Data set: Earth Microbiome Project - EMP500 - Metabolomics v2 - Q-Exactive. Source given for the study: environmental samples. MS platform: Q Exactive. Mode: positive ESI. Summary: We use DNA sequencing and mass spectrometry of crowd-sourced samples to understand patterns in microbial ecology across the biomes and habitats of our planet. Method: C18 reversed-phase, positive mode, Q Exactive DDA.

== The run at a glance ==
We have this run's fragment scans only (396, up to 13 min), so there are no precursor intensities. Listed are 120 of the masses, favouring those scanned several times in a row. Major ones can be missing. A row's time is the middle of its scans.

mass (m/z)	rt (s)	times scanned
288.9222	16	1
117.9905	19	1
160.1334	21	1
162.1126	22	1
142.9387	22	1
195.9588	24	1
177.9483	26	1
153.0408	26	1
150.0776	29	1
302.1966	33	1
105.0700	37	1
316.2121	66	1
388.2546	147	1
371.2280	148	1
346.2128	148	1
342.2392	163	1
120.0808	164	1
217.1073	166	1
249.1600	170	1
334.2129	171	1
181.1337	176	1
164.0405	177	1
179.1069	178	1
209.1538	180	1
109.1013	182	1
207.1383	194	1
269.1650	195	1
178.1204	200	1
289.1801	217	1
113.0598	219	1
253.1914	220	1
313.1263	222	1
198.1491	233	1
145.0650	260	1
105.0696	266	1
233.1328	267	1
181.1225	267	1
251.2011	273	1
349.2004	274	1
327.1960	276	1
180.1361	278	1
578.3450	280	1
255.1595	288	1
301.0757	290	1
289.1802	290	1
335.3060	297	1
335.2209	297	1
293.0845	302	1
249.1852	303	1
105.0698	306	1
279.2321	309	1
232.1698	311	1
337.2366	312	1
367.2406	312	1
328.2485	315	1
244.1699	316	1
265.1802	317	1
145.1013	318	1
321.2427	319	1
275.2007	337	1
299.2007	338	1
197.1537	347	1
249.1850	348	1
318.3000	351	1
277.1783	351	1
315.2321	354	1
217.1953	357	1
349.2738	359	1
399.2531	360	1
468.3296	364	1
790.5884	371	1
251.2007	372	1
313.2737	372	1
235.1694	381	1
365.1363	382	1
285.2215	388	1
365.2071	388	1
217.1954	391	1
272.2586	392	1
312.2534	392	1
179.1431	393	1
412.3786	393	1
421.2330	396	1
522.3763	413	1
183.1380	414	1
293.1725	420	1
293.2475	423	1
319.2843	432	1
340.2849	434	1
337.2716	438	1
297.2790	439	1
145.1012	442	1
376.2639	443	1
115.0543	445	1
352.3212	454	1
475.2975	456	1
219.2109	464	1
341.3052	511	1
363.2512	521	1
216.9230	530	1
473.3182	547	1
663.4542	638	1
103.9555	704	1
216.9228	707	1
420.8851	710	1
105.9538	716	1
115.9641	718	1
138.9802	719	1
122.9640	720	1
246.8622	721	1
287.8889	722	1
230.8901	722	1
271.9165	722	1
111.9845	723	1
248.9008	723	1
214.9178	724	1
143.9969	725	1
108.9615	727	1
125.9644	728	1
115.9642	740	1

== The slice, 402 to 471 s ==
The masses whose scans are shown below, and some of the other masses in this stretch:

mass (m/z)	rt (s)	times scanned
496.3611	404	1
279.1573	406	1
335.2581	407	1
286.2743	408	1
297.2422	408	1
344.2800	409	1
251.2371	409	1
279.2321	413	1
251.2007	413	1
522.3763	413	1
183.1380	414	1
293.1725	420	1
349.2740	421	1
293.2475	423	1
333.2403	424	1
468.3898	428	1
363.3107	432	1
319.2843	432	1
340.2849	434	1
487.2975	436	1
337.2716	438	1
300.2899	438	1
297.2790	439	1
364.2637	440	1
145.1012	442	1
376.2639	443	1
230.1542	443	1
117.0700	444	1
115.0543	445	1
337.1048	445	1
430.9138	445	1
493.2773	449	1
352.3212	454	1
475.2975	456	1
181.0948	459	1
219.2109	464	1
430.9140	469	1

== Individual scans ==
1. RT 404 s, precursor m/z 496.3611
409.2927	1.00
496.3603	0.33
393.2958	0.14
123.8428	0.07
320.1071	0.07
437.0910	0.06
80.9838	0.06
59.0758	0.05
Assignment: Ion formula probably C26H51NNaO6+. A better scan would help confirm this. (p = 0.74).
Fragment ions:
m/z 409.2927 C22H42NaO5+
m/z 496.3603 C26H51NNaO6+ precursor

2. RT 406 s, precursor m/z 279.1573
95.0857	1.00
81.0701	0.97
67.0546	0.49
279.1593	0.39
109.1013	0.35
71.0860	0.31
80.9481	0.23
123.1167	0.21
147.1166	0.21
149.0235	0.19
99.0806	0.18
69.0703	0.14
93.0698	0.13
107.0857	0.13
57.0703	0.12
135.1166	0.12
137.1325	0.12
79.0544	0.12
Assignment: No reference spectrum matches. No confident formula. By mass alone: 147.1166 C11H15+, 137.1325 C10H17+, 135.1166 C10H15+, 123.1167 C9H15+, 109.1013 C8H13+, 107.0857 C8H11+, 99.0806 C6H11O+, 95.0857 C7H11+, 93.0698 C7H9+, 81.0701 C6H9+, 79.0544 C6H7+, 71.0860 C5H11+, 69.0703 C5H9+, 67.0546 C5H7+, 57.0703 C4H9+.

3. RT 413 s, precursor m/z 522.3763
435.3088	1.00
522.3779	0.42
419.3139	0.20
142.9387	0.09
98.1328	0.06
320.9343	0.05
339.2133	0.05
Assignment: Ion formula probably C28H53NNaO6+. A better scan would help confirm this. (p = 0.86).
Fragment ions:
m/z 419.3139 C24H44NaO4+
m/z 435.3088 C24H44NaO5+
m/z 522.3779 C28H53NNaO6+ precursor

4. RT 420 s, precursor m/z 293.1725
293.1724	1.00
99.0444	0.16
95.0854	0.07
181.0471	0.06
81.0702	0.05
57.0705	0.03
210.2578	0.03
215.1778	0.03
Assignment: Ion formula probably C15H26NaO4+. (p = 0.54).
Chance of each structure for C15H26O4 [M+Na]+:
2-prop-2-enoyloxyethyl decanoate, C=CC(=O)OCCOC(=O)CCCCCCCCC 10%
something else 90%
Fragment ions:
m/z 57.0705 C4H9+
m/z 81.0702 C6H9+
m/z 95.0854 C7H11+
m/z 99.0444 C5H7O2+
m/z 181.0471 C7H10NaO4+
m/z 293.1724 C15H26NaO4+ precursor

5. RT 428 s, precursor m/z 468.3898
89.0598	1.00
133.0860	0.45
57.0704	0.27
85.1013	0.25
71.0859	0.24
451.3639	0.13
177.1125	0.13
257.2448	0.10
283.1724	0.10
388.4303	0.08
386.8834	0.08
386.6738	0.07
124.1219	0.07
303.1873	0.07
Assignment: Tentatively Hexaethylene glycol monododecyl ether, CCCCCCCCCCCCOCCOCCOCCOCCOCCOCCO or a related isomer (C24H50O7, [M+NH4]+). (p = 0.55). Likely class: Organooxygen compounds.
Fragment ions:
m/z 57.0704 C4H9+
m/z 71.0859 C5H11+
m/z 85.1013 C6H13+
m/z 451.3639 C24H51O7+

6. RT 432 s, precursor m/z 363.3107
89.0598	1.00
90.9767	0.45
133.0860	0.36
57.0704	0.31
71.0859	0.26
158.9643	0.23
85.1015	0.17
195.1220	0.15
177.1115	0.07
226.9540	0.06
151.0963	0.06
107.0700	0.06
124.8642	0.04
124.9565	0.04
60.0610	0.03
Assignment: Tentatively 3,6,9,12-Tetraoxatetracosan-1-ol, CCCCCCCCCCCCOCCOCCOCCOCCO or a related isomer (C20H42O5, [M+H]+). (p = 0.60). Likely class: Organooxygen compounds.
Fragment ions:
m/z 57.0704 C4H9+
m/z 71.0859 C5H11+
m/z 85.1015 C6H13+
m/z 107.0700 C4H11O3+
m/z 151.0963 C6H15O4+
m/z 195.1220 C8H19O5+

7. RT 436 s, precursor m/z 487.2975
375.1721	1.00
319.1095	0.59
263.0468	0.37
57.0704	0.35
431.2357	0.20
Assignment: [M+H]+ of C29H43O4P; best candidate, uncertain: CC(C)(C)c1cc2c(c(C(C)(C)C)c1)OP(=O)(O)Oc1c(cc(C(C)(C)C)cc1C(C)(C)C)C2. (p = 0.53). Likely class: Organic phosphoric acids and derivatives.
Chance of each structure for C29H43O4P [M+H]+:
CC(C)(C)c1cc2c(c(C(C)(C)C)c1)OP(=O)(O)Oc1c(cc(C(C)(C)C)cc1C(C)(C)C)C2 53%
CC(C)(C)c1ccc2c(C(C)(C)C)c1Cc1c(C(C)(C)C)ccc(c1C(C)(C)C)OP(=O)(O)O2 4%
COP1(=O)Oc2c(cc(C(C)(C)C)cc2C(C)(C)C)-c2cc(C(C)(C)C)cc(C(C)(C)C)c2O1 4%
CC(C)(C)c1cc2c(c(C(C)(C)C)c1)Cc1c(cc(C(C)(C)C)cc1C(C)(C)C)OP(=O)(O)O2 4%
something else 35%
Fragment ions:
m/z 57.0704 C4H9+
m/z 263.0468 C13H12O4P+
m/z 319.1095 C17H20O4P+
m/z 375.1721 C21H28O4P+
m/z 431.2357 C25H36O4P+

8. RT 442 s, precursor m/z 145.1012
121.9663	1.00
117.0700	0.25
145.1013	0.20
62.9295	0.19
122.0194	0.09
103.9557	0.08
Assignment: Ion formula C11H13+; adduct and structure open. A better scan would help confirm this. Much of the strong signal is not assigned to this ion.

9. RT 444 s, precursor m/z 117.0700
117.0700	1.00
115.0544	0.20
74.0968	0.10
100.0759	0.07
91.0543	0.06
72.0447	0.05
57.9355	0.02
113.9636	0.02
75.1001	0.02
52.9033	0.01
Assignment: Ion formula C9H9+; adduct and structure open.

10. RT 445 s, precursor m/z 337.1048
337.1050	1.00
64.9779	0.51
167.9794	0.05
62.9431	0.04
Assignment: Ion formula probably C18H18NaO5+. A better scan would help confirm this.

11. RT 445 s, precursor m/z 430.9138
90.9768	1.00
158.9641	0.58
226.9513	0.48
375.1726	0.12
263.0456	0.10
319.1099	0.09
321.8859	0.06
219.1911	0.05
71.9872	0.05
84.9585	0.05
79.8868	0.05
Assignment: Reads as salt cluster ion. (p = 0.84)

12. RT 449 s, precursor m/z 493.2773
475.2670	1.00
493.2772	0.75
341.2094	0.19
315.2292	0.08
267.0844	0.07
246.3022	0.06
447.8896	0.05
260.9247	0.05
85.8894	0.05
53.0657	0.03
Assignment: Ion formula probably C25H42NaO8+. (p = 0.71).
Fragment ions:
m/z 267.0844 C11H16NaO6+
m/z 315.2292 C19H32NaO2+
m/z 341.2094 C20H30NaO3+
m/z 475.2670 C25H40NaO7+
m/z 493.2772 C25H42NaO8+ precursor

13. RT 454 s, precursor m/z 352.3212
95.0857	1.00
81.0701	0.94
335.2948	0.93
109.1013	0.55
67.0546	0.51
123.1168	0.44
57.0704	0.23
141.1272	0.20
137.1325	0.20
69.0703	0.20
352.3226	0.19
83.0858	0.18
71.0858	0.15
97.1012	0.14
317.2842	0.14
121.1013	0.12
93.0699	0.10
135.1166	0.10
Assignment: A weak lead: FA 22:3, C22H38O2, [M+NH4]+. (p = 0.54).
Fragment ions:
m/z 57.0704 C4H9+
m/z 67.0546 C5H7+
m/z 69.0703 C5H9+
m/z 71.0858 C5H11+
m/z 81.0701 C6H9+
m/z 83.0858 C6H11+
m/z 93.0699 C7H9+
m/z 95.0857 C7H11+
m/z 97.1012 C7H13+
m/z 109.1013 C8H13+
m/z 121.1013 C9H13+
m/z 123.1168 C9H15+
m/z 135.1166 C10H15+
m/z 137.1325 C10H17+
m/z 141.1272 C9H17O+
m/z 317.2842 C22H37O+
m/z 335.2948 C22H39O2+
m/z 352.3226 C22H42NO2+ precursor

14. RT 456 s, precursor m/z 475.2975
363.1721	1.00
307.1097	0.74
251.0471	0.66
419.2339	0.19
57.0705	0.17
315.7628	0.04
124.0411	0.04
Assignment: [M+H]+ of C28H43O4P; best candidate, uncertain: bis(2,4-ditert-butylphenyl) hydrogen phosphate, CC(C)(C)c1ccc(OP(=O)(O)Oc2ccc(C(C)(C)C)cc2C(C)(C)C)c(C(C)(C)C)c1. (p = 0.59). Likely class: Organic phosphoric acids and derivatives.
Chance of each structure for C28H43O4P [M+H]+:
bis(2,4-ditert-butylphenyl) hydrogen phosphate, CC(C)(C)c1ccc(OP(=O)(O)Oc2ccc(C(C)(C)C)cc2C(C)(C)C)c(C(C)(C)C)c1 59%
something else 41%
Fragment ions:
m/z 57.0705 C4H9+
m/z 251.0471 C12H12O4P+
m/z 307.1097 C16H20O4P+
m/z 363.1721 C20H28O4P+
m/z 419.2339 C24H36O4P+

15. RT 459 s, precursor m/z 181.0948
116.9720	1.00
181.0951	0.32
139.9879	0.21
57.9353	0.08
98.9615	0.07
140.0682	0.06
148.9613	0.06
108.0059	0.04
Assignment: Ion formula probably C7H14N2NaO2+. Much of the strong signal is not assigned to this ion.

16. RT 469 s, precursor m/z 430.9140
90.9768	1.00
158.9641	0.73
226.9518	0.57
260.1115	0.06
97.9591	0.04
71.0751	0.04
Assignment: Reads as salt cluster ion. (p = 0.84)

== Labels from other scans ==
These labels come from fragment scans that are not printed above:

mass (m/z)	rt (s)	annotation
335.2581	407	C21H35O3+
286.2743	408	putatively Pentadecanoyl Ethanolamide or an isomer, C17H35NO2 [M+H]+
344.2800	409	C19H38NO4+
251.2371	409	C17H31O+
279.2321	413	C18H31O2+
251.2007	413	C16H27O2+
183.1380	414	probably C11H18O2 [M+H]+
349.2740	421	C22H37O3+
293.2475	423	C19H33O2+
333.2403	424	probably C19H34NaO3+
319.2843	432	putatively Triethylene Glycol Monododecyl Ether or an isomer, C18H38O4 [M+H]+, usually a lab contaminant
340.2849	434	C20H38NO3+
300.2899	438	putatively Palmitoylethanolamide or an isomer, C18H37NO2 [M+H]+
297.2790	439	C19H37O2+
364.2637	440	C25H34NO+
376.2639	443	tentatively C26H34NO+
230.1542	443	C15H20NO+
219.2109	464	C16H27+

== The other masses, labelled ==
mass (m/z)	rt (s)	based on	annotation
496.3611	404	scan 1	tentatively C26H51NNaO6+
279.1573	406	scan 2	not assigned
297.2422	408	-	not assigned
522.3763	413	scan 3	tentatively C28H53NNaO6+
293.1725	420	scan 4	tentatively C15H26NaO4+
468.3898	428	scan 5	tentatively Hexaethylene glycol monododecyl ether or an isomer, C24H50O7 [M+NH4]+, usually a lab contaminant
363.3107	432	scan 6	tentatively 3,6,9,12-Tetraoxatetracosan-1-ol or an isomer, C20H42O5 [M+H]+, usually a lab contaminant
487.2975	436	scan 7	tentatively CC(C)(C)c1cc2c(c(C(C)(C)C)c1)OP(=O)(O)Oc1c(cc(C(C)(C)C)cc1C(C)(C)C)C2, C29H43O4P [M+H]+, usually a lab contaminant
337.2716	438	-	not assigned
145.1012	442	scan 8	probably C11H13+ (the spectrum may be mixed)
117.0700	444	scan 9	probably C9H9+
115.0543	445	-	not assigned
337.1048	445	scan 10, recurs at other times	tentatively C18H18NaO5+ (perhaps background, or a peak's tail)
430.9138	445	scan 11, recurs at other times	probably a salt cluster ion (perhaps background, or a peak's tail)
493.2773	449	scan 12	tentatively C25H42NaO8+
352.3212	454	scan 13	tentatively FA 22:3, C22H38O2 [M+NH4]+
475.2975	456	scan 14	tentatively bis(2,4-ditert-butylphenyl) hydrogen phosphate, C28H43O4P [M+H]+, usually a lab contaminant
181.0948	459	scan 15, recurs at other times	tentatively C7H14N2NaO2+ (the spectrum may be mixed) (perhaps background, or a peak's tail)
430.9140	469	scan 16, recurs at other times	probably a salt cluster ion (perhaps background, or a peak's tail)